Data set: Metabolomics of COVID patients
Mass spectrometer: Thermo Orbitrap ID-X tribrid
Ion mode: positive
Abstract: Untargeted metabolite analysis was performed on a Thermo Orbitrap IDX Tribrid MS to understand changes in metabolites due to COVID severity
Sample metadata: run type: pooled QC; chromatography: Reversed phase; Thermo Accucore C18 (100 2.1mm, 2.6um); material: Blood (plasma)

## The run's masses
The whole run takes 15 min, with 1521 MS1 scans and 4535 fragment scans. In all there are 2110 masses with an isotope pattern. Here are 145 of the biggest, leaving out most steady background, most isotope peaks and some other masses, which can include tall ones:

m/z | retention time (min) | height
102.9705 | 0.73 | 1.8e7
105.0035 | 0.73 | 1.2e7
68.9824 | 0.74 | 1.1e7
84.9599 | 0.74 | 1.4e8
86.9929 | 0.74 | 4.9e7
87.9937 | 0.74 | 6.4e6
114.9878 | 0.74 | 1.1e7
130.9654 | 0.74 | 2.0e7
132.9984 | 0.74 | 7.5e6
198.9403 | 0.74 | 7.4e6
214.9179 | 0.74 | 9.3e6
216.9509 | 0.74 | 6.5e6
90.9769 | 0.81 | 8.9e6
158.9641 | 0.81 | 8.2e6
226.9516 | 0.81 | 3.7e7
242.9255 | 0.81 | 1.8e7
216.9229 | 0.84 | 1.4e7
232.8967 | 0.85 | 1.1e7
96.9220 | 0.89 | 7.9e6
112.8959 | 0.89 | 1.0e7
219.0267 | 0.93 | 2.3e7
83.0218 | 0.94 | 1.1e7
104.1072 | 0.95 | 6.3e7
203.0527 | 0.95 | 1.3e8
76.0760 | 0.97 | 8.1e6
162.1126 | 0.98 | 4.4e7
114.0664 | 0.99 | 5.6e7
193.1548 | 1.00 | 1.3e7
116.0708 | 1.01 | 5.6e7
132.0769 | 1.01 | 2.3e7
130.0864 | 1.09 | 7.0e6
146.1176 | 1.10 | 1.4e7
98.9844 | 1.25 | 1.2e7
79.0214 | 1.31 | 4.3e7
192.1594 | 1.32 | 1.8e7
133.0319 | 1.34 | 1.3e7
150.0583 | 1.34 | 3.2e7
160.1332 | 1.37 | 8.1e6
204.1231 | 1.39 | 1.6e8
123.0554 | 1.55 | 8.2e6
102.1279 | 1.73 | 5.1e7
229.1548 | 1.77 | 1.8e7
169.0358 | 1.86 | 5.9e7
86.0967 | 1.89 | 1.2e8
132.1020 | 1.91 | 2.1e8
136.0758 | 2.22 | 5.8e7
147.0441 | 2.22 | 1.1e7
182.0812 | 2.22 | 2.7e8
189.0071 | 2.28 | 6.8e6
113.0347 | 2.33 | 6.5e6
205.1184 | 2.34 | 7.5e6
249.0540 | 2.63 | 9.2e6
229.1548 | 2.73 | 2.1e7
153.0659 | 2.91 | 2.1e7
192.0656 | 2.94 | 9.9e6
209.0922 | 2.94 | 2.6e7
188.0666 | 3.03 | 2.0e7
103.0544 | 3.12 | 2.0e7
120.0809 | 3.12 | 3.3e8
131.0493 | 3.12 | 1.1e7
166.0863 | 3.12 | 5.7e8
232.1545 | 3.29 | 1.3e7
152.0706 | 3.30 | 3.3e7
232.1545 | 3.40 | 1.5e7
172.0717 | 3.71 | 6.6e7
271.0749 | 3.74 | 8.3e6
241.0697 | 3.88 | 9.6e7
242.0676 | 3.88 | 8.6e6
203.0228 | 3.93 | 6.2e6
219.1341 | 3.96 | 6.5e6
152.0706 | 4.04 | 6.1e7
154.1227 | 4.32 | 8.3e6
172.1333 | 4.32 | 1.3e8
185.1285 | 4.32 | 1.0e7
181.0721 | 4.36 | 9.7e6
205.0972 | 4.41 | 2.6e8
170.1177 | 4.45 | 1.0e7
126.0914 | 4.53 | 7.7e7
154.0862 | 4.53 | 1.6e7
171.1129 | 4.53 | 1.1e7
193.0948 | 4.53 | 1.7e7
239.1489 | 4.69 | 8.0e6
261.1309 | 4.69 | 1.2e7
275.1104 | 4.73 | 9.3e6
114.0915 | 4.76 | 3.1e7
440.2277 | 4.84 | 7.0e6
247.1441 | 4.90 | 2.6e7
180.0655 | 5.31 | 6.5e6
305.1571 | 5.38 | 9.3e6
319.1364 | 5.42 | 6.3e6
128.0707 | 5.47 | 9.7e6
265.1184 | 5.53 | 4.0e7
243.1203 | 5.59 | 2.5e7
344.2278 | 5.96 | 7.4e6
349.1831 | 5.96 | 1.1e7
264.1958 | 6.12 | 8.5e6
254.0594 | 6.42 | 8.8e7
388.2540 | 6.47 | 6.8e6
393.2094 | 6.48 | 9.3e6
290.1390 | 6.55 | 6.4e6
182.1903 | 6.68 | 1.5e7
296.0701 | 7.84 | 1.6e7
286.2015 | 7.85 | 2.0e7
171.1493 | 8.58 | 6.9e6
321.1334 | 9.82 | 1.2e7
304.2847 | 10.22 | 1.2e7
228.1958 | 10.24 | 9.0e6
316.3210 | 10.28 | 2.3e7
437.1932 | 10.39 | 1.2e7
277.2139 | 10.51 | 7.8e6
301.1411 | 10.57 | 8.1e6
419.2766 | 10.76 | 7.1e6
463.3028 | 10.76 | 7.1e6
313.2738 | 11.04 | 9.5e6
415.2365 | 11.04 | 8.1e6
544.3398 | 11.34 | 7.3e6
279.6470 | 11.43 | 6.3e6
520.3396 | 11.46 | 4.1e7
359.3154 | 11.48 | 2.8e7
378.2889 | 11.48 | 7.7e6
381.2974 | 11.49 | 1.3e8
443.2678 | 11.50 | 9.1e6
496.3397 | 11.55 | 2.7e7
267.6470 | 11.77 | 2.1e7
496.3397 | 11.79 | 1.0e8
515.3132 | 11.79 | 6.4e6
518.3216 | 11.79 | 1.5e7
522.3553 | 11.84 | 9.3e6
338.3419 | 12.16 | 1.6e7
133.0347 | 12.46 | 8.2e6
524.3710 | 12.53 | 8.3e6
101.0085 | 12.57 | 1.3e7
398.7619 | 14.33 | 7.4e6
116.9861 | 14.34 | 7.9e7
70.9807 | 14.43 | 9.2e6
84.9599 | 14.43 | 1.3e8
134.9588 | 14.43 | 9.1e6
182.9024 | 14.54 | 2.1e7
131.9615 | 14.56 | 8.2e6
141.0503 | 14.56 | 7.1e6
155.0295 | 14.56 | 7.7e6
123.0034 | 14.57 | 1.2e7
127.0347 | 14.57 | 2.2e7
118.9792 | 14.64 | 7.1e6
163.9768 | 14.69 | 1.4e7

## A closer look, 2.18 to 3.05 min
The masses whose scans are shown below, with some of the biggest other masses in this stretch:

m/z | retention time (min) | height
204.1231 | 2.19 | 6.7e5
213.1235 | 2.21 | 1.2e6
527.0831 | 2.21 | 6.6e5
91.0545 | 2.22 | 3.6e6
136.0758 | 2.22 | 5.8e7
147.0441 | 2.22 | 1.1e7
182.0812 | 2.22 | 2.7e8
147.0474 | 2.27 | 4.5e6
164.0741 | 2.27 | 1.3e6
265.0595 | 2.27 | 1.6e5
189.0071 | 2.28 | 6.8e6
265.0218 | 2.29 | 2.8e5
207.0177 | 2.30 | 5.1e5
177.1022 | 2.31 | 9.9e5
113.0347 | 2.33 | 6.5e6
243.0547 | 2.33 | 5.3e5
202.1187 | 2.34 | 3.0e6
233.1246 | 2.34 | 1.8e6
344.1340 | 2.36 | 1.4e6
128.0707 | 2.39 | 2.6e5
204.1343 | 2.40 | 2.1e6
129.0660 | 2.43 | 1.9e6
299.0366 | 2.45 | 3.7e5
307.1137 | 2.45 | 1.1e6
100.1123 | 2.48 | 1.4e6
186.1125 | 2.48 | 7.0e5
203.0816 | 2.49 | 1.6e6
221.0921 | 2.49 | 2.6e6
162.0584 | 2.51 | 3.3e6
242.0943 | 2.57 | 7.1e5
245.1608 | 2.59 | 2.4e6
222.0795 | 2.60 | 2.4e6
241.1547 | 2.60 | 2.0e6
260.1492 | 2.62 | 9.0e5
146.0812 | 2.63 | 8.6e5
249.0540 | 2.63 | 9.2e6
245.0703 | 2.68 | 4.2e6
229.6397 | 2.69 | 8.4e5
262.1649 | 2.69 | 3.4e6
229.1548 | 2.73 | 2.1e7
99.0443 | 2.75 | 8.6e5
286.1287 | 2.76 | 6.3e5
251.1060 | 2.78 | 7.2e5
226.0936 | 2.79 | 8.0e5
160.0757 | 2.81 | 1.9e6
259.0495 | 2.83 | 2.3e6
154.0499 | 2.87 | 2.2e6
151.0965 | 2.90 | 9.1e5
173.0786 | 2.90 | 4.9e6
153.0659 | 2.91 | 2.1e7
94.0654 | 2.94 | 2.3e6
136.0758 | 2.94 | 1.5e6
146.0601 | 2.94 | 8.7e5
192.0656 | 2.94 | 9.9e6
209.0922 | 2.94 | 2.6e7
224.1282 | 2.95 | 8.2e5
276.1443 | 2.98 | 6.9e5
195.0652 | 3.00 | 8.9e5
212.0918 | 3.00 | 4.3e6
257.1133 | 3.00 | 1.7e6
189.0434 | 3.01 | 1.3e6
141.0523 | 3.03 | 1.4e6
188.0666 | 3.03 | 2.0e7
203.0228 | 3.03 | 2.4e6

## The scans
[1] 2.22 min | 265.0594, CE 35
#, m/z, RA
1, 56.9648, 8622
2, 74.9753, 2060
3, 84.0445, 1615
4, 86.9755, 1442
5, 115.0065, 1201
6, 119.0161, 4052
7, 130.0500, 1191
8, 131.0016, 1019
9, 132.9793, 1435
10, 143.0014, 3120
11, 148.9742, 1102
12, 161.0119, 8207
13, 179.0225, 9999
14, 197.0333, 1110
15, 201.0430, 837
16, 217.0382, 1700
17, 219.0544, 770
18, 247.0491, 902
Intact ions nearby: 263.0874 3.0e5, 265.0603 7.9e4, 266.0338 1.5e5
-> Low-mass fragments fit 130.0500 C5H8NO3+, 84.0445 C4H6NO+. Commonly read as 84.0445 (glutamate or glutamine fragment), though other structures fit. No confident formula. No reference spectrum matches.

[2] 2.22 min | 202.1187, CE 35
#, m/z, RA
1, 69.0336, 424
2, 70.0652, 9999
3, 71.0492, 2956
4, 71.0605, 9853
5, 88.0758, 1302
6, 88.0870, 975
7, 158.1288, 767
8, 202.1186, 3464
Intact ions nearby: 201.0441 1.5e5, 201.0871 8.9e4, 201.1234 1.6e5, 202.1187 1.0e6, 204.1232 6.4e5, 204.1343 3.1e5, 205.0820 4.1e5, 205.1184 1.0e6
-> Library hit: 2-Oxo-5-(3,3-dimethylguanidine-1-yl)pentanoic acid; C8H15N3O3; [M+H]+; CN(C)C(=N)NCCCC(=O)C(=O)O.
Annotated peaks: 202.1186: C8H16N3O3+ (precursor); 158.1288: C7H16N3O+ loss of CO2; 88.0870: C3H10N3+ loss of C5H6O3; 71.0605: C3H7N2+ loss of C5H9NO3; 70.0652: C4H8N+ loss of C4H8N2O3; 69.0336: C4H5O+ loss of C4H11N3O2

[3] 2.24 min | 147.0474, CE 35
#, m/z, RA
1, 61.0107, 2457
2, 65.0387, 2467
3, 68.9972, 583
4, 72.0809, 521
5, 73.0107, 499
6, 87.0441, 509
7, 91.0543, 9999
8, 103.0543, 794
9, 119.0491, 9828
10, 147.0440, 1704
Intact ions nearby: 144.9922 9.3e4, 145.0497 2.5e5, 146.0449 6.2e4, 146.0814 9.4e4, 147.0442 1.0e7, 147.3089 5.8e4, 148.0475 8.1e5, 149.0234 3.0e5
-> The ion is C6H11O2S+. Another ion of the same compound would help confirm this. The spectrum may be mixed.

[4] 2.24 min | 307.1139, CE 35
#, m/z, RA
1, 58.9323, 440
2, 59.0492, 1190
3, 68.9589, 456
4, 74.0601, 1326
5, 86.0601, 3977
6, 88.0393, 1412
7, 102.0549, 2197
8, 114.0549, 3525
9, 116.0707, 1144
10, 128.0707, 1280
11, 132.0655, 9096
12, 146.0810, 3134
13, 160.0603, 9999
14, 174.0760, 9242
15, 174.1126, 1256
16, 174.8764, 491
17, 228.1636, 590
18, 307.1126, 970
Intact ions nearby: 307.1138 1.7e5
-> Likely formula C11H18N2O8 ([M+H]+, ion C11H19N2O8+). Likely class: Carboxylic acids and derivatives.
Annotated peaks: 307.1126: C11H19N2O8+ (precursor); 174.1126: C8H16NO3+ loss of C3H3NO5; 174.0760: C7H12NO4+ loss of C4H7NO4; 160.0603: C6H10NO4+ loss of C5H9NO4; 146.0810: C6H12NO3+ loss of C5H7NO5; 132.0655: C5H10NO3+ loss of C6H9NO5; 128.0707: C6H10NO2+ loss of C5H9NO6; 116.0707: C5H10NO2+ loss of C6H9NO6; 114.0549: C5H8NO2+ loss of C6H11NO6; 102.0549: C4H8NO2+; 88.0393: C3H6NO2+; 86.0601: C4H8NO+; 74.0601: C3H8NO+; 59.0492: C3H7O+
Possible structures for C11H18N2O8 [M+H]+ (probability): CC(C(=O)O)N(CCN(CC(=O)O)CC(=O)O)CC(=O)O: 0.14; COC(=O)CN(CCN(CC(=O)O)CC(=O)O)CC(=O)O (in silico): 0.04; CC(CN(CC(=O)O)CC(=O)O)N(CC(=O)O)CC(=O)O: 0.03; none of these: 0.79

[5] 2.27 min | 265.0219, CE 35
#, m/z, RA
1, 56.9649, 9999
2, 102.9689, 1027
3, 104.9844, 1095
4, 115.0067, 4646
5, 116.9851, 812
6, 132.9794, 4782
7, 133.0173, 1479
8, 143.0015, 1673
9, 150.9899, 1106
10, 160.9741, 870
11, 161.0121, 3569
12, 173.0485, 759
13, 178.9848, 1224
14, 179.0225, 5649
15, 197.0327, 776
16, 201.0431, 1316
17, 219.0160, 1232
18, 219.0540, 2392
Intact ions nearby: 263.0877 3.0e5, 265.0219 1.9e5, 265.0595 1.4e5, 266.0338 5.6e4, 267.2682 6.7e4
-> Mass differences fit CH2O2 to 219.0160, C3H2O3 to 179.0225, C5H8O4 to 132.9794, C6H10O5 to 102.9689. No confident formula. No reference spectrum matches.

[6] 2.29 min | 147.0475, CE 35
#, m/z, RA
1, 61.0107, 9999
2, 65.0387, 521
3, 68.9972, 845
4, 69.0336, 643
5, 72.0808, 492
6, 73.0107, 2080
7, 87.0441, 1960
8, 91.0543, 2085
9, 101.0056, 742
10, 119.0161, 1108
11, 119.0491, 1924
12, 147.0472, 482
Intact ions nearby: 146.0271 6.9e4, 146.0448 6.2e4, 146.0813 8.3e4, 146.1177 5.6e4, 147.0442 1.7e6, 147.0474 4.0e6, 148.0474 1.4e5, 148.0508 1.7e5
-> The ion is C6H11O2S+. Another ion of the same compound would help confirm this.
Annotated peaks: 147.0472: C6H11O2S+ (precursor); 119.0161: C4H7O2S+ loss of C2H4; 101.0056: C4H5OS+ loss of C2H6O; 87.0441: C4H7O2+ loss of C2H4S; 73.0107: C3H5S+ loss of C3H6O2; 69.0336: C4H5O+ loss of C2H6OS; 68.9972: C3HO2+; 65.0387: C5H5+; 61.0107: C2H5S+ loss of C4H6O2

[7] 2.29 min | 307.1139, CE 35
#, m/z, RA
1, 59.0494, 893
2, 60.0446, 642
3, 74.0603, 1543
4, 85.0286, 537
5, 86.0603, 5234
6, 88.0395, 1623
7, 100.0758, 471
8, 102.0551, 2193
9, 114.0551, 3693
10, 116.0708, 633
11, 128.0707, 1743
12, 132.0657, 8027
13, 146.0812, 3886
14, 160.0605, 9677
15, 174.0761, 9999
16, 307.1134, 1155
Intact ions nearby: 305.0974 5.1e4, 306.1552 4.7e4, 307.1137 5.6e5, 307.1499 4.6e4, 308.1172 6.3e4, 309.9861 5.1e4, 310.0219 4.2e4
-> Likely formula C11H18N2O8 ([M+H]+, ion C11H19N2O8+). Likely class: Carboxylic acids and derivatives.
Annotated peaks: 307.1134: C11H19N2O8+ (precursor); 174.0761: C7H12NO4+ loss of C4H7NO4; 160.0605: C6H10NO4+ loss of C5H9NO4; 146.0812: C6H12NO3+ loss of C5H7NO5; 132.0657: C5H10NO3+ loss of C6H9NO5; 128.0707: C6H10NO2+ loss of C5H9NO6; 116.0708: C5H10NO2+ loss of C6H9NO6; 114.0551: C5H8NO2+ loss of C6H11NO6; 102.0551: C4H8NO2+; 100.0758: C5H10NO+; 88.0395: C3H6NO2+; 86.0603: C4H8NO+; 85.0286: C4H5O2+; 74.0603: C3H8NO+; 60.0446: C2H6NO+; 59.0494: C3H7O+
Possible structures for C11H18N2O8 [M+H]+ (probability): CC(C(=O)O)N(CCN(CC(=O)O)CC(=O)O)CC(=O)O: 0.14; COC(=O)CN(CCN(CC(=O)O)CC(=O)O)CC(=O)O (in silico): 0.04; CC(CN(CC(=O)O)CC(=O)O)N(CC(=O)O)CC(=O)O: 0.03; none of these: 0.79

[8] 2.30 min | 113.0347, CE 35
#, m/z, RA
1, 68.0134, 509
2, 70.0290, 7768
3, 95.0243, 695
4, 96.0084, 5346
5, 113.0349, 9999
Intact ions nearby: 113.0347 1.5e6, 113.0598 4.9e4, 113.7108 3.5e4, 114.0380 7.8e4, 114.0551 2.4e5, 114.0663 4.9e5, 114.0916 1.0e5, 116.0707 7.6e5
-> The ion is C4H5N2O2+. Likely class: Diazines.
Annotated peaks: 113.0349: C4H5N2O2+ (precursor); 96.0084: C4H2NO2+ loss of NH3; 95.0243: C4H3N2O+ loss of H2O; 70.0290: C3H4NO+ loss of HNCO; 68.0134: C3H2NO+ loss of CH3NO

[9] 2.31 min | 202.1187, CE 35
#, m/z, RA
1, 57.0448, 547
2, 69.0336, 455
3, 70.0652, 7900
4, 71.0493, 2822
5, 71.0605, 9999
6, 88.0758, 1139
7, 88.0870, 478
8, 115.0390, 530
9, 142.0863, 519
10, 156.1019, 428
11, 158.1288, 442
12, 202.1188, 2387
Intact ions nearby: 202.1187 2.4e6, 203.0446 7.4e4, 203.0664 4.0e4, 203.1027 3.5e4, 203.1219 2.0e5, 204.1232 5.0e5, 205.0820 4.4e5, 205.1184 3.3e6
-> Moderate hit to 2-Oxo-5-(3,3-dimethylguanidine-1-yl)pentanoic acid, CN(C)C(=N)NCCCC(=O)C(=O)O; C8H15N3O3 as [M+H]+. The formula is firmer than the structure.
Annotated peaks: 202.1188: C8H16N3O3+ (precursor); 158.1288: C7H16N3O+ loss of CO2; 115.0390: C5H7O3+ loss of C3H9N3; 88.0870: C3H10N3+ loss of C5H6O3; 71.0605: C3H7N2+ loss of C5H9NO3; 70.0652: C4H8N+ loss of C4H8N2O3; 69.0336: C4H5O+ loss of C4H11N3O2

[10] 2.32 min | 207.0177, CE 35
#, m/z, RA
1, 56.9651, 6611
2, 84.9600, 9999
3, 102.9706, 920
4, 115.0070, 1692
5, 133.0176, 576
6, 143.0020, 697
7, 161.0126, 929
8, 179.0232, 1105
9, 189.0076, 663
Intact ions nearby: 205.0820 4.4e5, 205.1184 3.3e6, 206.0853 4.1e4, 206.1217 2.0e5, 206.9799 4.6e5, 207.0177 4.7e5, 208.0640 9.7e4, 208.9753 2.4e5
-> Reads as calcium adduct ion (CaC5H11O6+).

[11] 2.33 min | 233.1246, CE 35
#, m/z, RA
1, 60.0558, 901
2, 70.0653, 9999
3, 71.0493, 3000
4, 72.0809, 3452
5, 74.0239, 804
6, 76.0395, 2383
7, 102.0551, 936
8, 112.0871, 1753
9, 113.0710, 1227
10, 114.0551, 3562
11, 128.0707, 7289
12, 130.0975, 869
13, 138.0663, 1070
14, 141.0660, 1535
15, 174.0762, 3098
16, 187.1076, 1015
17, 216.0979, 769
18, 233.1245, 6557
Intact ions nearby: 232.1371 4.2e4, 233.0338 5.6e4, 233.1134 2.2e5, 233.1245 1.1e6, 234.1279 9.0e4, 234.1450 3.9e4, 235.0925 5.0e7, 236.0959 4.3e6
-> Likely formula C8H16N4O4 ([M+H]+, ion C8H17N4O4+). Likely class: Carboxylic acids and derivatives.
Annotated peaks: 233.1245: C8H17N4O4+ (precursor); 216.0979: C8H14N3O4+ loss of NH3; 174.0762: C7H12NO4+ loss of CH5N3; 141.0660: C6H9N2O2+ loss of C2H8N2O2; 138.0663: C6H8N3O+; 130.0975: C5H12N3O+ loss of C3H5NO3; 128.0707: C6H10NO2+ loss of C2H7N3O2; 114.0551: C5H8NO2+ loss of C3H9N3O2; 113.0710: C5H9N2O+ loss of C3H8N2O3; 112.0871: C5H10N3+ loss of C3H7NO4; 102.0551: C4H8NO2+ loss of C4H9N3O2; 76.0395: C2H6NO2+ loss of C6H11N3O2; 74.0239: C2H4NO2+ loss of C6H13N3O2; 72.0809: C4H10N+ loss of C4H7N3O4; 71.0493: C4H7O+ loss of C4H10N4O3; 70.0653: C4H8N+ loss of C4H9N3O4
Possible structures for C8H16N4O4 [M+H]+ (probability): COC(=O)NC(CCCN=C(N)N)C(=O)O: 0.39; none of these: 0.61

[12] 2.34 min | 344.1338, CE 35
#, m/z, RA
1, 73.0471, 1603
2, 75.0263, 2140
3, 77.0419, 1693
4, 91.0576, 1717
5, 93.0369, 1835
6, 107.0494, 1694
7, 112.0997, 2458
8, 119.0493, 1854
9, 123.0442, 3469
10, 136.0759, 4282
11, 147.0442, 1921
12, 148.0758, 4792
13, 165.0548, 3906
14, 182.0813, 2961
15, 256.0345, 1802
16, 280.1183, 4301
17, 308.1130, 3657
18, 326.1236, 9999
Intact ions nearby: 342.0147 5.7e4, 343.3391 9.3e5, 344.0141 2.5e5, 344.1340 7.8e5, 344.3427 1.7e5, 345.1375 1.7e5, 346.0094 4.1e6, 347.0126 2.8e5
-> Likely formula C15H21NO8 ([M+H]+, ion C15H22NO8+).
Annotated peaks: 326.1236: C15H20NO7+ loss of H2O; 308.1130: C15H18NO6+ loss of 2 H2O; 280.1183: C14H18NO5+ loss of CH2O2 + H2O; 182.0813: C9H12NO3+ loss of C6H10O5; 165.0548: C9H9O3+ loss of C6H13NO5; 148.0758: C9H10NO+ loss of C6H12O7; 147.0442: C9H7O2+ loss of C6H15NO6; 136.0759: C8H10NO+; 123.0442: C7H7O2+; 119.0493: C8H7O+; 107.0494: C7H7O+
Possible structures for C15H21NO8 [M+H]+ (probability): N-(1-deoxy-fructopyranos-1-yl)-tyrosine betaine, O=C(O)C(Cc1ccc(O)cc1)NCC1(O)OCC(O)C(O)C1O: 0.18; N-Fructosyl tyrosine, O=C(O)C(Cc1ccc(O)cc1)NCC1(O)OC(CO)C(O)C1O: 0.17; O=C(O)C(Cc1ccc(O)cc1)NCC(=O)C(O)C(O)C(O)CO: 0.03; none of these: 0.62

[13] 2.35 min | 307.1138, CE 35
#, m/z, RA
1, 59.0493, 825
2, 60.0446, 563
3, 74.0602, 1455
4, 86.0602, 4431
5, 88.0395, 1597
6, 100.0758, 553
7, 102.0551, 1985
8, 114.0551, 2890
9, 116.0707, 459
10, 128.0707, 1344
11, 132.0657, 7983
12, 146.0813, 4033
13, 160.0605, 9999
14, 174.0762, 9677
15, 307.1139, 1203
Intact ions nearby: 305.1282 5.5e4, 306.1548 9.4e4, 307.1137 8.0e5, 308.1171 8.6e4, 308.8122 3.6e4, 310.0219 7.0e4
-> Likely formula C11H18N2O8 ([M+H]+, ion C11H19N2O8+). Likely class: Carboxylic acids and derivatives.
Annotated peaks: 307.1139: C11H19N2O8+ (precursor); 174.0762: C7H12NO4+ loss of C4H7NO4; 160.0605: C6H10NO4+ loss of C5H9NO4; 146.0813: C6H12NO3+ loss of C5H7NO5; 132.0657: C5H10NO3+ loss of C6H9NO5; 128.0707: C6H10NO2+ loss of C5H9NO6; 116.0707: C5H10NO2+ loss of C6H9NO6; 114.0551: C5H8NO2+ loss of C6H11NO6; 102.0551: C4H8NO2+; 100.0758: C5H10NO+; 88.0395: C3H6NO2+; 86.0602: C4H8NO+; 74.0602: C3H8NO+; 60.0446: C2H6NO+; 59.0493: C3H7O+
Possible structures for C11H18N2O8 [M+H]+ (probability): CC(C(=O)O)N(CCN(CC(=O)O)CC(=O)O)CC(=O)O: 0.14; COC(=O)CN(CCN(CC(=O)O)CC(=O)O)CC(=O)O (in silico): 0.04; CC(CN(CC(=O)O)CC(=O)O)N(CC(=O)O)CC(=O)O: 0.03; none of these: 0.79

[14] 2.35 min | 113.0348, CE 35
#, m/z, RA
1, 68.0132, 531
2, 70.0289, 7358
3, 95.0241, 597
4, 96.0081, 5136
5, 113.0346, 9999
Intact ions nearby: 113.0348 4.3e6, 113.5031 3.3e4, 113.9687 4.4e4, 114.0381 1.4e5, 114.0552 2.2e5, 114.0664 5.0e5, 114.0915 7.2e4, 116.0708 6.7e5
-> The ion is C4H5N2O2+. Likely class: Diazines.
Annotated peaks: 113.0346: C4H5N2O2+ (precursor); 96.0081: C4H2NO2+ loss of NH3; 95.0241: C4H3N2O+ loss of H2O; 70.0289: C3H4NO+ loss of HNCO; 68.0132: C3H2NO+ loss of CH3NO

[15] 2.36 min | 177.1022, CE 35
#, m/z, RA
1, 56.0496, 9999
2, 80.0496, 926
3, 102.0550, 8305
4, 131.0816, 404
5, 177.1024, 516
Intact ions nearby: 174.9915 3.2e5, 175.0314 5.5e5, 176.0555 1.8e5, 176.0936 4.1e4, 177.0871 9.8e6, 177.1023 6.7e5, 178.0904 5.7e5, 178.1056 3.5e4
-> Likely cotinine, CN1C(=O)CCC1c1cccnc1 (C10H12N2O, [M+H]+). Likely class: Pyridines and derivatives. The spectrum may be mixed.
Annotated peaks: 177.1024: C10H13N2O+ (precursor); 80.0496: C5H6N+ (piece *c1cccnc1); 56.0496: C3H6N+ loss of C7H7NO
Possible structures for C10H12N2O [M+H]+ (probability): cotinine, CN1C(=O)CCC1c1cccnc1: 0.82; none of these: 0.18

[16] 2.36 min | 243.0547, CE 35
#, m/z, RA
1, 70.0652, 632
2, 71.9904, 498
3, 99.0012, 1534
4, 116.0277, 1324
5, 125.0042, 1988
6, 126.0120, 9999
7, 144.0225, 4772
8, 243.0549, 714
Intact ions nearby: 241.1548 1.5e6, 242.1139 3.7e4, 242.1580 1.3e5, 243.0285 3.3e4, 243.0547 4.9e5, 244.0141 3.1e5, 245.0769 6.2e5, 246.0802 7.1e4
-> Tentatively CON=C(C(=O)NCC=O)c1csc(N)n1 (C8H10N4O3S, [M+H]+). Likely class: Azoles.
Annotated peaks: 243.0549: C8H11N4O3S+ (precursor); 144.0225: C4H6N3OS+ loss of C4H5NO2; 126.0120: C4H4N3S+ loss of C4H7NO3; 125.0042: C4H3N3S+•; 116.0277: C3H6N3S+ loss of C5H5NO3; 99.0012: C3H3N2S+ loss of C5H8N2O3; 71.9904: C2H2NS+ loss of C6H9N3O3; 70.0652: C4H8N+ loss of C4H3N3O3S
Possible structures for C8H10N4O3S [M+H]+ (probability): CON=C(C(=O)NCC=O)c1csc(N)n1: 0.61; none of these: 0.39

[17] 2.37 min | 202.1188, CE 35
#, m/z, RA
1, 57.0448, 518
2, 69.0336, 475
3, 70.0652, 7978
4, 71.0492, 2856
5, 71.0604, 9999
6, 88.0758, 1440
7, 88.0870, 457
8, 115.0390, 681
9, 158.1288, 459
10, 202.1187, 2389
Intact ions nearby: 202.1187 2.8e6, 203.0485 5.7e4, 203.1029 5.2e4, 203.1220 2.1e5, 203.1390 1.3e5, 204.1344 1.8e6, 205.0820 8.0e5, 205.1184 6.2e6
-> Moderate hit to 2-Oxo-5-(3,3-dimethylguanidine-1-yl)pentanoic acid, CN(C)C(=N)NCCCC(=O)C(=O)O; C8H15N3O3 as [M+H]+. The formula is firmer than the structure.
Annotated peaks: 202.1187: C8H16N3O3+ (precursor); 158.1288: C7H16N3O+ loss of CO2; 115.0390: C5H7O3+ loss of C3H9N3; 88.0870: C3H10N3+ loss of C5H6O3; 71.0604: C3H7N2+ loss of C5H9NO3; 70.0652: C4H8N+ loss of C4H8N2O3; 69.0336: C4H5O+ loss of C4H11N3O2

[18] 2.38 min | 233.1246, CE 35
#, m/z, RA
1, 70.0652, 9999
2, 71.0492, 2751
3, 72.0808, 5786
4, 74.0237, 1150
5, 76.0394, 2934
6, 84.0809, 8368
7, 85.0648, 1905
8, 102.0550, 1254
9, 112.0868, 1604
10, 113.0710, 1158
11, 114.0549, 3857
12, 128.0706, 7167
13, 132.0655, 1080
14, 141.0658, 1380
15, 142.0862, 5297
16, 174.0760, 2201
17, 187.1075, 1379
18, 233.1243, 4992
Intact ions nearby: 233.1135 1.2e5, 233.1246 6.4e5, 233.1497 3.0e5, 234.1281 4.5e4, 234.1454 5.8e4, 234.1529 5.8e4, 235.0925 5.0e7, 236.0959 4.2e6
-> Likely formula C8H16N4O4 ([M+H]+, ion C8H17N4O4+).
Annotated peaks: 233.1243: C8H17N4O4+ (precursor); 174.0760: C7H12NO4+ loss of CH5N3; 142.0862: C7H12NO2+ loss of CH5N3O2; 141.0658: C6H9N2O2+ loss of C2H8N2O2; 132.0655: C5H10NO3+ loss of C3H7N3O; 128.0706: C6H10NO2+ loss of C2H7N3O2; 114.0549: C5H8NO2+ loss of C3H9N3O2; 113.0710: C5H9N2O+ loss of C3H8N2O3; 112.0868: C5H10N3+ loss of C3H7NO4; 102.0550: C4H8NO2+ loss of C4H9N3O2; 85.0648: C5H9O+ loss of C3H8N4O3; 84.0809: C5H10N+ loss of C3H7N3O4; 76.0394: C2H6NO2+ loss of C6H11N3O2; 74.0237: C2H4NO2+ loss of C6H13N3O2; 72.0808: C4H10N+ loss of C4H7N3O4; 71.0492: C4H7O+ loss of C4H10N4O3; 70.0652: C4H8N+ loss of C4H9N3O4
Possible structures for C8H16N4O4 [M+H]+ (probability): COC(=O)NC(CCCN=C(N)N)C(=O)O: 0.39; none of these: 0.61

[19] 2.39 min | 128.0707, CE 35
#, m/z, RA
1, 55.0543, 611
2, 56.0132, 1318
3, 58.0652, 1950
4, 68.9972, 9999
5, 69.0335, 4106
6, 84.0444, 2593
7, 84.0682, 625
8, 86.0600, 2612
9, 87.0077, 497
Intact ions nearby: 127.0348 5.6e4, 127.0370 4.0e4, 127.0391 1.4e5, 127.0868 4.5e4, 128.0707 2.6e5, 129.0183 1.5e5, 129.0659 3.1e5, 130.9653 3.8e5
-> The ion is C6H10NO2+. Possibly formed in the source.
Annotated peaks: 86.0600: C4H8NO+ loss of C2H2O; 84.0444: C4H6NO+ loss of C2H4O; 69.0335: C4H5O+ loss of C2H5NO; 68.9972: C3HO2+ loss of C3H9N; 58.0652: C3H8N+ loss of C3H2O2; 56.0132: C2H2NO+ loss of C4H8O; 55.0543: C4H7+ loss of C2H3NO2

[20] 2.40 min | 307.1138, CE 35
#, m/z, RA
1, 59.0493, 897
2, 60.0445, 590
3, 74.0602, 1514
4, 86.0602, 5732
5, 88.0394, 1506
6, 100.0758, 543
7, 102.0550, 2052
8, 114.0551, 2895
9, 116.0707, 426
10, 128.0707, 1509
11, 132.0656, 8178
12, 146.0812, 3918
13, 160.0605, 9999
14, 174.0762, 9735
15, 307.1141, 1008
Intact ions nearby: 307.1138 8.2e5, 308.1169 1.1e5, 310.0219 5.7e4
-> Likely formula C11H18N2O8 ([M+H]+, ion C11H19N2O8+).
Annotated peaks: 307.1141: C11H19N2O8+ (precursor); 174.0762: C7H12NO4+ loss of C4H7NO4; 160.0605: C6H10NO4+ loss of C5H9NO4; 146.0812: C6H12NO3+ loss of C5H7NO5; 132.0656: C5H10NO3+ loss of C6H9NO5; 128.0707: C6H10NO2+ loss of C5H9NO6; 116.0707: C5H10NO2+ loss of C6H9NO6; 114.0551: C5H8NO2+ loss of C6H11NO6; 102.0550: C4H8NO2+; 100.0758: C5H10NO+; 88.0394: C3H6NO2+; 86.0602: C4H8NO+; 74.0602: C3H8NO+; 60.0445: C2H6NO+; 59.0493: C3H7O+
Possible structures for C11H18N2O8 [M+H]+ (probability): CC(C(=O)O)N(CCN(CC(=O)O)CC(=O)O)CC(=O)O: 0.14; COC(=O)CN(CCN(CC(=O)O)CC(=O)O)CC(=O)O (in silico): 0.04; CC(CN(CC(=O)O)CC(=O)O)N(CC(=O)O)CC(=O)O: 0.03; none of these: 0.79

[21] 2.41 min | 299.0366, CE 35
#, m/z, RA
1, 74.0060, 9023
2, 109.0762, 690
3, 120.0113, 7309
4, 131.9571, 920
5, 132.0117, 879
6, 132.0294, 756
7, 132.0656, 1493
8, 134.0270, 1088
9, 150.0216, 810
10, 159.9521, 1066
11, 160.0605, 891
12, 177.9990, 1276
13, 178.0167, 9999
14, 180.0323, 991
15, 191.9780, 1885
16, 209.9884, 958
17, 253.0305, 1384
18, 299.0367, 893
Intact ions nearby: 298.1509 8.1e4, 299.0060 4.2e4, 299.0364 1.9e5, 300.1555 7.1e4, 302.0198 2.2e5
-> Likely formula C8H14N2O6S2 ([M+H]+, ion C8H15N2O6S2+).
Annotated peaks: 299.0367: C8H15N2O6S2+ (precursor); 253.0305: C7H13N2O4S2+ loss of CH2O2; 209.9884: C5H8NO4S2+ loss of C3H7NO2; 191.9780: C5H6NO3S2+ loss of C3H9NO3; 180.0323: C5H10NO4S+ loss of C3H5NO2S; 178.0167: C5H8NO4S+ loss of C3H7NO2S; 177.9990: C5H8NO2S2+ loss of C3H7NO4; 160.0605: C6H10NO4+ loss of C2H5NO2S2; 159.9521: C4H2NO2S2+; 150.0216: C4H8NO3S+ loss of C4H7NO3S; 134.0270: C4H8NO2S+ loss of C4H7NO4S; 132.0656: C5H10NO3+ loss of C3H5NO3S2; 132.0294: C4H6NO4+ loss of C4H9NO2S2; 132.0117: C4H6NO2S+ loss of C4H9NO4S; 131.9571: C3H2NOS2+ loss of C5H13NO5; 120.0113: C3H6NO2S+ loss of C5H9NO4S; 109.0762: C6H9N2+ loss of C2H6O6S2; 74.0060: C2H4NS+
Possible structures for C8H14N2O6S2 [M+H]+ (probability): COC(=O)NC(CSSCC(N)C(=O)O)C(=O)O: 0.49; NC(CSSCC(N)C(=O)OCC(=O)O)C(=O)O: 0.04; none of these: 0.47

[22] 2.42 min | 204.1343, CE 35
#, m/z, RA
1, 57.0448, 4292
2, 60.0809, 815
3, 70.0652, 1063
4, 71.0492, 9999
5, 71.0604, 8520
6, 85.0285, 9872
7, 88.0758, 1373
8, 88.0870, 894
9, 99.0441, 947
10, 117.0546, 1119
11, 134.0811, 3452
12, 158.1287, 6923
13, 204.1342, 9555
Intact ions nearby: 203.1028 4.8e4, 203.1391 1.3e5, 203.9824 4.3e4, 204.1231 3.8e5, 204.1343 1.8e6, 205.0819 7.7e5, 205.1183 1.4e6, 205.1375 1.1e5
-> Likely formula C8H17N3O3 ([M+H]+, ion C8H18N3O3+).
Annotated peaks: 204.1342: C8H18N3O3+ (precursor); 158.1287: C7H16N3O+ loss of CH2O2; 134.0811: C5H12NO3+ loss of C3H6N2; 117.0546: C5H9O3+ loss of C3H9N3; 99.0441: C5H7O2+ loss of C3H11N3O; 88.0870: C3H10N3+ loss of C5H8O3; 88.0758: C4H10NO+ loss of C4H8N2O2; 85.0285: C4H5O2+ loss of C4H13N3O; 71.0604: C3H7N2+ loss of C5H11NO3; 71.0492: C4H7O+ loss of C4H11N3O2; 70.0652: C4H8N+ loss of C4H10N2O3; 60.0809: C3H10N+ loss of C5H8N2O3; 57.0448: C2H5N2+ loss of C6H13NO3
Possible structures for C8H17N3O3 [M+H]+ (probability): CN=C(NC)NCCCC(O)C(=O)O (in silico): 0.19; none of these: 0.81

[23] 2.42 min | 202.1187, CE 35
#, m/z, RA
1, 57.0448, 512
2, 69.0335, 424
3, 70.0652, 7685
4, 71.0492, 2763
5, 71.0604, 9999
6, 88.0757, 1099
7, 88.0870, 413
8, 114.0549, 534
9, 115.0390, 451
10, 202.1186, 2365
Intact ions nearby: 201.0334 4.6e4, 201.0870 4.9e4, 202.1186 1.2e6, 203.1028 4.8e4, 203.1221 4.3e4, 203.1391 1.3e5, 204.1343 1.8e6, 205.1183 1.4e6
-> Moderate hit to 2-Oxo-5-(3,3-dimethylguanidine-1-yl)pentanoic acid, CN(C)C(=N)NCCCC(=O)C(=O)O; C8H15N3O3 as [M+H]+. The formula is firmer than the structure.
Annotated peaks: 202.1186: C8H16N3O3+ (precursor); 115.0390: C5H7O3+ loss of C3H9N3; 114.0549: C5H8NO2+ loss of C3H8N2O; 88.0870: C3H10N3+ loss of C5H6O3; 71.0604: C3H7N2+ loss of C5H9NO3; 70.0652: C4H8N+ loss of C4H8N2O3; 69.0335: C4H5O+ loss of C4H11N3O2

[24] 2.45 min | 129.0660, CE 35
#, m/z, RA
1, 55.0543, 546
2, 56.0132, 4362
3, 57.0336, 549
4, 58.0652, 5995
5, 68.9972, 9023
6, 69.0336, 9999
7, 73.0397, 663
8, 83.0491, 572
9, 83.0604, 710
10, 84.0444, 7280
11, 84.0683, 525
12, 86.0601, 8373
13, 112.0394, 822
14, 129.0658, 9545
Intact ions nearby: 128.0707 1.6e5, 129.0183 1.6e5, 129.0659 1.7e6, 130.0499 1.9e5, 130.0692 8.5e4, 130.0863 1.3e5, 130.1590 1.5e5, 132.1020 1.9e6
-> C5H8N2O2, [M+H]+: 5,6-dihydro thymine or an isomer (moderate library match). CC1CNC(=O)NC1=O. Compound class: Diazines.
Annotated peaks: 129.0658: C5H9N2O2+ (precursor); 112.0394: C5H6NO2+ loss of NH3; 86.0601: C4H8NO+ loss of HNCO; 84.0444: C4H6NO+ loss of CH3NO; 73.0397: C2H5N2O+ loss of C3H4O; 69.0336: C4H5O+ loss of CH4N2O; 58.0652: C3H8N+ loss of C2HNO2; 56.0132: C2H2NO+ loss of C3H7NO

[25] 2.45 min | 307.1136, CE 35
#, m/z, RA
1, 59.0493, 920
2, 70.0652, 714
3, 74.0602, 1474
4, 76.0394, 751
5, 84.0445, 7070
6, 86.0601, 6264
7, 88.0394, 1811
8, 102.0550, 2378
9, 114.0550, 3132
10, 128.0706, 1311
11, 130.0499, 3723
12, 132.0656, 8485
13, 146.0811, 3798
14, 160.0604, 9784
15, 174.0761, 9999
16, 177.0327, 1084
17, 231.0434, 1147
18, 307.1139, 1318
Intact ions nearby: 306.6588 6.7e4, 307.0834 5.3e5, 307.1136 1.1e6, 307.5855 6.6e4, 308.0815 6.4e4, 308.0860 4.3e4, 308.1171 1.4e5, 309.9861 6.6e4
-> Best ion formula, uncertain: C11H19N2O8+.
Annotated peaks: 307.1139: C11H19N2O8+ (precursor); 174.0761: C7H12NO4+ loss of C4H7NO4; 160.0604: C6H10NO4+ loss of C5H9NO4; 146.0811: C6H12NO3+ loss of C5H7NO5; 132.0656: C5H10NO3+ loss of C6H9NO5; 130.0499: C5H8NO3+ loss of C6H11NO5; 128.0706: C6H10NO2+ loss of C5H9NO6; 114.0550: C5H8NO2+ loss of C6H11NO6; 102.0550: C4H8NO2+; 88.0394: C3H6NO2+; 86.0601: C4H8NO+; 84.0445: C4H6NO+; 76.0394: C2H6NO2+; 74.0602: C3H8NO+; 70.0652: C4H8N+; 59.0493: C3H7O+
Possible structures for C11H18N2O8 [M+H]+ (probability): CC(CN(CC(=O)O)CC(=O)O)N(CC(=O)O)CC(=O)O: 0.20; CC(C(=O)O)N(CCN(CC(=O)O)CC(=O)O)CC(=O)O: 0.04; none of these: 0.76

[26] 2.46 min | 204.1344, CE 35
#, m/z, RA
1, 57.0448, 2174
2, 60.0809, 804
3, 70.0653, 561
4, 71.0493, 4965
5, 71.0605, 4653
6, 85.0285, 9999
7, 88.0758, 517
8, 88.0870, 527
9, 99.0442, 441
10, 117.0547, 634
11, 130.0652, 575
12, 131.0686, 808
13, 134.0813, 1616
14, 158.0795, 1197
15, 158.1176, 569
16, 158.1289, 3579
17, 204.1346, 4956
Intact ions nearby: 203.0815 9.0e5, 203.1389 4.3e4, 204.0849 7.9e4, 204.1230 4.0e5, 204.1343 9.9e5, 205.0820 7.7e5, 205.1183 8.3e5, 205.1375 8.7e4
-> Likely formula C8H17N3O3 ([M+H]+, ion C8H18N3O3+).
Annotated peaks: 204.1346: C8H18N3O3+ (precursor); 158.1289: C7H16N3O+ loss of CH2O2; 134.0813: C5H12NO3+ loss of C3H6N2; 117.0547: C5H9O3+ loss of C3H9N3; 99.0442: C5H7O2+ loss of C3H11N3O; 88.0870: C3H10N3+ loss of C5H8O3; 88.0758: C4H10NO+ loss of C4H8N2O2; 85.0285: C4H5O2+ loss of C4H13N3O; 71.0605: C3H7N2+ loss of C5H11NO3; 71.0493: C4H7O+ loss of C4H11N3O2; 70.0653: C4H8N+ loss of C4H10N2O3; 60.0809: C3H10N+ loss of C5H8N2O3; 57.0448: C2H5N2+ loss of C6H13NO3
Possible structures for C8H17N3O3 [M+H]+ (probability): CN=C(NC)NCCCC(O)C(=O)O (in silico): 0.19; none of these: 0.81

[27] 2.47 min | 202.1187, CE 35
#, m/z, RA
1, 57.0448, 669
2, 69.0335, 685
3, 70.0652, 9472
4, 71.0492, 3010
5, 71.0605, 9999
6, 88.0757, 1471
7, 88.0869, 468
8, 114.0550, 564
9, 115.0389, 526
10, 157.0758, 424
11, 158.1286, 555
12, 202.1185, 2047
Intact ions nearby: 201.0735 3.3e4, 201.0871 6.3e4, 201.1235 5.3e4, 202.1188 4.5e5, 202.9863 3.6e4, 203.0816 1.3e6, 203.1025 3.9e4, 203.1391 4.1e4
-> Formula C8H15N3O3, ion [M+H]+. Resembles 2-Oxo-5-(3,3-dimethylguanidine-1-yl)pentanoic acid (C(CCNC(=N)N(C)C)C(=O)C(=O)O) but not peak for peak; possibly an isomer.
Annotated peaks: 202.1185: C8H16N3O3+ (precursor); 158.1286: C7H16N3O+ loss of CO2; 115.0389: C5H7O3+ loss of C3H9N3; 114.0550: C5H8NO2+ loss of C3H8N2O; 88.0869: C3H10N3+ loss of C5H6O3; 71.0605: C3H7N2+ loss of C5H9NO3; 70.0652: C4H8N+ loss of C4H8N2O3; 69.0335: C4H5O+ loss of C4H11N3O2

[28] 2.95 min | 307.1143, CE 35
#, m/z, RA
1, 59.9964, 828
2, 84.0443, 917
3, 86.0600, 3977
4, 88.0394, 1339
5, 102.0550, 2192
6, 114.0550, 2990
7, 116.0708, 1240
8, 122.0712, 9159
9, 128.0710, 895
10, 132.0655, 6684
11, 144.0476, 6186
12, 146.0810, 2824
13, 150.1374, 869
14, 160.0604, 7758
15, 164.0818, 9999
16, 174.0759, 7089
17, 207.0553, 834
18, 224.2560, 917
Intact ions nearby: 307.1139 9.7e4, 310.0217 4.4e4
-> Likely formula C11H18N2O8 ([M+H]+, ion C11H19N2O8+). A better scan would help confirm this.
Annotated peaks: 174.0759: C7H12NO4+ loss of C4H7NO4; 160.0604: C6H10NO4+ loss of C5H9NO4; 146.0810: C6H12NO3+ loss of C5H7NO5; 132.0655: C5H10NO3+ loss of C6H9NO5; 128.0710: C6H10NO2+ loss of C5H9NO6; 116.0708: C5H10NO2+ loss of C6H9NO6; 114.0550: C5H8NO2+ loss of C6H11NO6; 102.0550: C4H8NO2+; 88.0394: C3H6NO2+; 86.0600: C4H8NO+; 84.0443: C4H6NO+
Possible structures for C11H18N2O8 [M+H]+ (probability): CC(C(=O)O)N(CCN(CC(=O)O)CC(=O)O)CC(=O)O: 0.10; COC(=O)CN(CCN(CC(=O)O)CC(=O)O)CC(=O)O (in silico): 0.03; none of these: 0.87

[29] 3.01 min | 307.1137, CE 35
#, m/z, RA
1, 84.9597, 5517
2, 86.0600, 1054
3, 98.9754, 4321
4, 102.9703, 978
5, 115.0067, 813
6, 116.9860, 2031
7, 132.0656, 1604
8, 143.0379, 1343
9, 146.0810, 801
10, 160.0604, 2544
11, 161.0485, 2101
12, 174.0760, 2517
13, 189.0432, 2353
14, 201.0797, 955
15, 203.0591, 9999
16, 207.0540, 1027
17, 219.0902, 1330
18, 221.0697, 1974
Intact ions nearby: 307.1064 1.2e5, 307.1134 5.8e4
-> The ion is C11H19N2O8+. A better scan would help confirm this. Some main peaks are unassigned, so the spectrum may be mixed. The spectrum may be mixed.

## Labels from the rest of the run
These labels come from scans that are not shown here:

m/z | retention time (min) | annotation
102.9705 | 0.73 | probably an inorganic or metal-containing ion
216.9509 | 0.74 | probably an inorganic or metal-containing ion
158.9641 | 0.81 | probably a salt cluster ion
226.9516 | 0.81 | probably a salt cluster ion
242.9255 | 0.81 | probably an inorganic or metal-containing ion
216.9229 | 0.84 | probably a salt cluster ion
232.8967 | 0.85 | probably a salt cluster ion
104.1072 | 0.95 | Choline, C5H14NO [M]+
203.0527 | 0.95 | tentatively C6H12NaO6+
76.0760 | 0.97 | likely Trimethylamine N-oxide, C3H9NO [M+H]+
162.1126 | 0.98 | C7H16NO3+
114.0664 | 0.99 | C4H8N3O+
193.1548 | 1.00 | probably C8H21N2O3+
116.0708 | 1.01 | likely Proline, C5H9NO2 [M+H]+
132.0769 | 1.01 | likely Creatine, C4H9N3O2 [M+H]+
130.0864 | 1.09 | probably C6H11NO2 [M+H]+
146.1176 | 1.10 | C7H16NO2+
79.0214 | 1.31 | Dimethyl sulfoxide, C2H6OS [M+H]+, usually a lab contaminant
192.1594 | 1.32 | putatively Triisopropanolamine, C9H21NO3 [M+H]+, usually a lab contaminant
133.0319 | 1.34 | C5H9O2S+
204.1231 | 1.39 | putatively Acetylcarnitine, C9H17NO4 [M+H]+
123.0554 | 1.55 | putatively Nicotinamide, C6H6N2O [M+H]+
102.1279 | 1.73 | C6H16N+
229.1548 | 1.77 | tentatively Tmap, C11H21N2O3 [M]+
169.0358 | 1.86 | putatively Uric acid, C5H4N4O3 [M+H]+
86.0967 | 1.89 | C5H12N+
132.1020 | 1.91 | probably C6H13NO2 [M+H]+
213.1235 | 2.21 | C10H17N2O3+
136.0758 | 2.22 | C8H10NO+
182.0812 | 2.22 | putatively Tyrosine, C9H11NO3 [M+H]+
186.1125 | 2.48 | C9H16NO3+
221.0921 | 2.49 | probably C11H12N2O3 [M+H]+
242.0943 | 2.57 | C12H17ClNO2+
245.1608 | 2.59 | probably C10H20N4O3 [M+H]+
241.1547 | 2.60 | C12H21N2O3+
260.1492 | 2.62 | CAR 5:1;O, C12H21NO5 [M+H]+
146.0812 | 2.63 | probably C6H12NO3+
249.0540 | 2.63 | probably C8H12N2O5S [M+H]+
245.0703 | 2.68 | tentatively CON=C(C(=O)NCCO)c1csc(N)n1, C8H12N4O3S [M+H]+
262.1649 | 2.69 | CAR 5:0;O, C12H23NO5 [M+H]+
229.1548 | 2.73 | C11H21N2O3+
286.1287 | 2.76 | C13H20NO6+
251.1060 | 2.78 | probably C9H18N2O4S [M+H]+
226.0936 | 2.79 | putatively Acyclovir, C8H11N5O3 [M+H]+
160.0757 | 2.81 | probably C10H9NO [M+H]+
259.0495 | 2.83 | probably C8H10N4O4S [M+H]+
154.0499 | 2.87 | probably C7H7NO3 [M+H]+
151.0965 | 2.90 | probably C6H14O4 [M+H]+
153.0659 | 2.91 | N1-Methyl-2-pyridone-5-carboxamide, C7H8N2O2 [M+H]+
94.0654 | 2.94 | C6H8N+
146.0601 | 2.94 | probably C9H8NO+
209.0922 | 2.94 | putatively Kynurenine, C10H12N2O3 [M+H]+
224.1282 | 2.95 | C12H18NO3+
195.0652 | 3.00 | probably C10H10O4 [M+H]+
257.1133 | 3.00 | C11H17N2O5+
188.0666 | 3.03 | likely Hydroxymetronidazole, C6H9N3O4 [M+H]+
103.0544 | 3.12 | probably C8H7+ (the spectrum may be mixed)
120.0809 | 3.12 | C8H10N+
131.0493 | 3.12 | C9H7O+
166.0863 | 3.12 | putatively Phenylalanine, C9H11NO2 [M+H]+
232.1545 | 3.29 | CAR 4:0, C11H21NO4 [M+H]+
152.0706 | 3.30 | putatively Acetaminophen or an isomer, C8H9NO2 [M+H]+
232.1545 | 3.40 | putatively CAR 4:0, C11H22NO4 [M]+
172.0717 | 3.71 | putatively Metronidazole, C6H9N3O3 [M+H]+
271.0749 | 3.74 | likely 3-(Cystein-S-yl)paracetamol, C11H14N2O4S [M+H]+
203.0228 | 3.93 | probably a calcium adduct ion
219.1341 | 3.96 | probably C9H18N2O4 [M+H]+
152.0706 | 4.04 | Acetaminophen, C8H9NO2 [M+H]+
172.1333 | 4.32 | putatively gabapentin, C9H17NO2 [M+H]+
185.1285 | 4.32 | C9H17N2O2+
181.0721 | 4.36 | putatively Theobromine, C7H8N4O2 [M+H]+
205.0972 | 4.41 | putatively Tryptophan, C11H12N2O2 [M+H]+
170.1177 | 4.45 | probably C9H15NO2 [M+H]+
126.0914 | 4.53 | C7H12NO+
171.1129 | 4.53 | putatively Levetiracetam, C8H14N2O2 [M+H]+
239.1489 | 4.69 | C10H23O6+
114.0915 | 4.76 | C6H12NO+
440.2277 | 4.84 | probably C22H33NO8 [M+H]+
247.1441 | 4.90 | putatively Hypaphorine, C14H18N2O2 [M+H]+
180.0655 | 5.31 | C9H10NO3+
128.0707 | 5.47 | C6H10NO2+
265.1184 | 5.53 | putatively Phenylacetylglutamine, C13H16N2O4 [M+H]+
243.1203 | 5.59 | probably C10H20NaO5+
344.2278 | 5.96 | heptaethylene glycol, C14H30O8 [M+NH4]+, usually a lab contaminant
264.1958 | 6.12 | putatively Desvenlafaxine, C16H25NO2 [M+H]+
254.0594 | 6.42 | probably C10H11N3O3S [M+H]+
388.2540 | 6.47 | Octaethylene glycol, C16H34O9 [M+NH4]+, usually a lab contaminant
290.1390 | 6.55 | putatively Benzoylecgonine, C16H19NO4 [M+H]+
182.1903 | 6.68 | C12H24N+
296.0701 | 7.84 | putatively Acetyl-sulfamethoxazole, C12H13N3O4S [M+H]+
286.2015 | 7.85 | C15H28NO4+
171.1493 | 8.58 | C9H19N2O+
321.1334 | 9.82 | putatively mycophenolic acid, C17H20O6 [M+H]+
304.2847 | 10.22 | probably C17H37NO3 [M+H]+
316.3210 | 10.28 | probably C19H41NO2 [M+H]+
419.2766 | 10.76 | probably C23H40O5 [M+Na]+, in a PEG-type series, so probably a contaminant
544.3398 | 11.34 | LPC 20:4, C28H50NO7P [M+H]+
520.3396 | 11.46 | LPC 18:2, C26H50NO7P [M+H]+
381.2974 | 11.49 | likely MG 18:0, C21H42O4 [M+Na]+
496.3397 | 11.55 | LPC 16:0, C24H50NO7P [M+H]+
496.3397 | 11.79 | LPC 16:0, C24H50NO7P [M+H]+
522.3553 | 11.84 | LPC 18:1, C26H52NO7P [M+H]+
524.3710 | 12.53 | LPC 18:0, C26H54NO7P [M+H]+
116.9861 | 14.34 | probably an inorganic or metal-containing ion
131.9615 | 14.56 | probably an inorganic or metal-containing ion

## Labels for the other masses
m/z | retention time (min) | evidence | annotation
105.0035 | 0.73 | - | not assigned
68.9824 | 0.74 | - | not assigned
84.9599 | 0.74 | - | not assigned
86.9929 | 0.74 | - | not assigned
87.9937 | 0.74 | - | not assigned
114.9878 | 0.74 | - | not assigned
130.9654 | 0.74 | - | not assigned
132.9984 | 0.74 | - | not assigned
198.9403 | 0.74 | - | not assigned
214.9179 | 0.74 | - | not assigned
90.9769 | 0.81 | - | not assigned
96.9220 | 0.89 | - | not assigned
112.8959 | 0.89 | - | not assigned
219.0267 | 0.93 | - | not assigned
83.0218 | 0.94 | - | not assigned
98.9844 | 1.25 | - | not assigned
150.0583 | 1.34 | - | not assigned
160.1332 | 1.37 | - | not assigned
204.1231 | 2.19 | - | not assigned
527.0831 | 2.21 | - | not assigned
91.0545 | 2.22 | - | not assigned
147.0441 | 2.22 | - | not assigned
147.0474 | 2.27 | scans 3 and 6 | probably C6H11O2S+ (the spectrum may be mixed)
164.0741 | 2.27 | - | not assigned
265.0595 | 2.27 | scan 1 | not assigned
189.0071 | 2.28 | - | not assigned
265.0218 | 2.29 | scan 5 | not assigned
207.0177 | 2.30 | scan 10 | probably a calcium adduct ion
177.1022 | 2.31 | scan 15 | likely cotinine, C10H12N2O [M+H]+ (the spectrum may be mixed)
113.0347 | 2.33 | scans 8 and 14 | C4H5N2O2+
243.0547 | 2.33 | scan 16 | tentatively CON=C(C(=O)NCC=O)c1csc(N)n1, C8H10N4O3S [M+H]+
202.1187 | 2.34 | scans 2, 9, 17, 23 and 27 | putatively 2-Oxo-5-(3,3-dimethylguanidine-1-yl)pentanoic acid, C8H15N3O3 [M+H]+
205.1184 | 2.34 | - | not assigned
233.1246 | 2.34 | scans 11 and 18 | probably C8H16N4O4 [M+H]+
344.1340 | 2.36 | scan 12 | probably C15H21NO8 [M+H]+
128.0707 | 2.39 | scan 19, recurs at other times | C6H10NO2+ (perhaps background, or a peak's tail)
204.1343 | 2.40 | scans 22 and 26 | probably C8H17N3O3 [M+H]+
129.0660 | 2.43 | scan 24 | tentatively 5,6-dihydro thymine or an isomer, C5H8N2O2 [M+H]+
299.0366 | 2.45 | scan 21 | probably C8H14N2O6S2 [M+H]+
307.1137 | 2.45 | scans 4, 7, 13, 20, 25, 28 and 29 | probably C11H18N2O8 [M+H]+
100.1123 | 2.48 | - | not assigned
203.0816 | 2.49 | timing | probably [M+H-H2O]+ of the molecule that gives 221.0921 (C11H12N2O3)
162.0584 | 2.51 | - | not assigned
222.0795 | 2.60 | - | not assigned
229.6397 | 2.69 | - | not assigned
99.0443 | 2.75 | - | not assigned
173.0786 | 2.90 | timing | probably [M+Na]+ of the molecule that gives 151.0965 (C6H14O4)
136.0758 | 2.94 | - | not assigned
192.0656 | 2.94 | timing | probably [M+H-NH3]+ of the molecule that gives 209.0922 (putatively Kynurenine)
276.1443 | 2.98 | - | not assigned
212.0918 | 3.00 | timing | probably [M+NH4]+ of the molecule that gives 195.0652 (C10H10O4)
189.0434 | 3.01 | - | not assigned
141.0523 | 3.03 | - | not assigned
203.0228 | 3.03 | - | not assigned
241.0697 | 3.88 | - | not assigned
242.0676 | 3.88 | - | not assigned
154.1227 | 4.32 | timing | probably [M+H-H2O]+ of the molecule that gives 172.1333 (putatively gabapentin)
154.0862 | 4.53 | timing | probably [M+H-NH3]+ of the molecule that gives 171.1129 (putatively Levetiracetam)
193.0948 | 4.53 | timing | probably [M+Na]+ of the molecule that gives 171.1129 (putatively Levetiracetam)
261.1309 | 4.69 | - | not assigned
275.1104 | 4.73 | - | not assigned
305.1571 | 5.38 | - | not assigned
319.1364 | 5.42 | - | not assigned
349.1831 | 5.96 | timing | probably [M+Na]+ of the molecule that gives 344.2278 (heptaethylene glycol), usually a lab contaminant
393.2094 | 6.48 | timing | probably [M+Na]+ of the molecule that gives 388.2540 (Octaethylene glycol), usually a lab contaminant
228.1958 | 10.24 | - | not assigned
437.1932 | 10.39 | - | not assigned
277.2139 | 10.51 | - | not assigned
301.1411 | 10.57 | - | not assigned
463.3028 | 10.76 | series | likely a PEG-type polymer or detergent, one of a series with steps of C2H4O
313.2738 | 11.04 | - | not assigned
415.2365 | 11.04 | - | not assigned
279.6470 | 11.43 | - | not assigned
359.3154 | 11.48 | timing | probably [M+H]+ of the molecule that gives 381.2974 (likely MG 18:0)
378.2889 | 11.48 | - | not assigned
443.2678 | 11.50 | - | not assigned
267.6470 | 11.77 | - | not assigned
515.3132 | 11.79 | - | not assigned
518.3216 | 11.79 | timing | probably [M+Na]+ of the molecule that gives 496.3397 (LPC 16:0)
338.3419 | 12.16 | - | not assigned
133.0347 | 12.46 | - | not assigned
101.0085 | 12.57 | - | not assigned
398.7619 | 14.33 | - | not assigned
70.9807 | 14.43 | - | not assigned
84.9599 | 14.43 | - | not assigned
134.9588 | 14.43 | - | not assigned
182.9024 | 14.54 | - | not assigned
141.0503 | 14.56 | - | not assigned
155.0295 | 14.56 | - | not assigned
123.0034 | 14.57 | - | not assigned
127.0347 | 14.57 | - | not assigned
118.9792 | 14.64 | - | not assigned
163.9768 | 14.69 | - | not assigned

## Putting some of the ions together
- At 2.49 min, 2 masses probably come from one molecule, C11H12N2O3: 221.0921 [M+H]+ and 203.0816 [M+H-H2O]+.
- At 2.90 min, 2 masses probably come from one molecule, C6H14O4: 151.0965 [M+H]+ and 173.0786 [M+Na]+.
- At 2.94 min, 2 masses probably come from one molecule, putatively Kynurenine (C10H12N2O3): 209.0922 [M+H]+ and 192.0656 [M+H-NH3]+.
- At 3.00 min, 2 masses probably come from one molecule, C10H10O4: 195.0652 [M+H]+ and 212.0918 [M+NH4]+.
- At 4.32 min, 2 masses probably come from one molecule, putatively gabapentin (C9H17NO2): 172.1333 [M+H]+ and 154.1227 [M+H-H2O]+.
- At 4.53 min, 3 masses probably come from one molecule, putatively Levetiracetam (C8H14N2O2): 171.1129 [M+H]+, 193.0948 [M+Na]+ and 154.0862 [M+H-NH3]+.
- At 5.96 min, 2 masses probably come from one molecule, heptaethylene glycol (C14H30O8), usually a lab contaminant: 344.2278 [M+NH4]+ and 349.1831 [M+Na]+.
- At 6.47 min, 2 masses probably come from one molecule, Octaethylene glycol (C16H34O9), usually a lab contaminant: 388.2540 [M+NH4]+ and 393.2094 [M+Na]+.
- At 11.49 min, 2 masses probably come from one molecule, likely MG 18:0 (C21H42O4): 381.2974 [M+Na]+ and 359.3154 [M+H]+.
- At 11.79 min, 2 masses probably come from one molecule, LPC 16:0 (C24H50NO7P): 496.3397 [M+H]+ and 518.3216 [M+Na]+.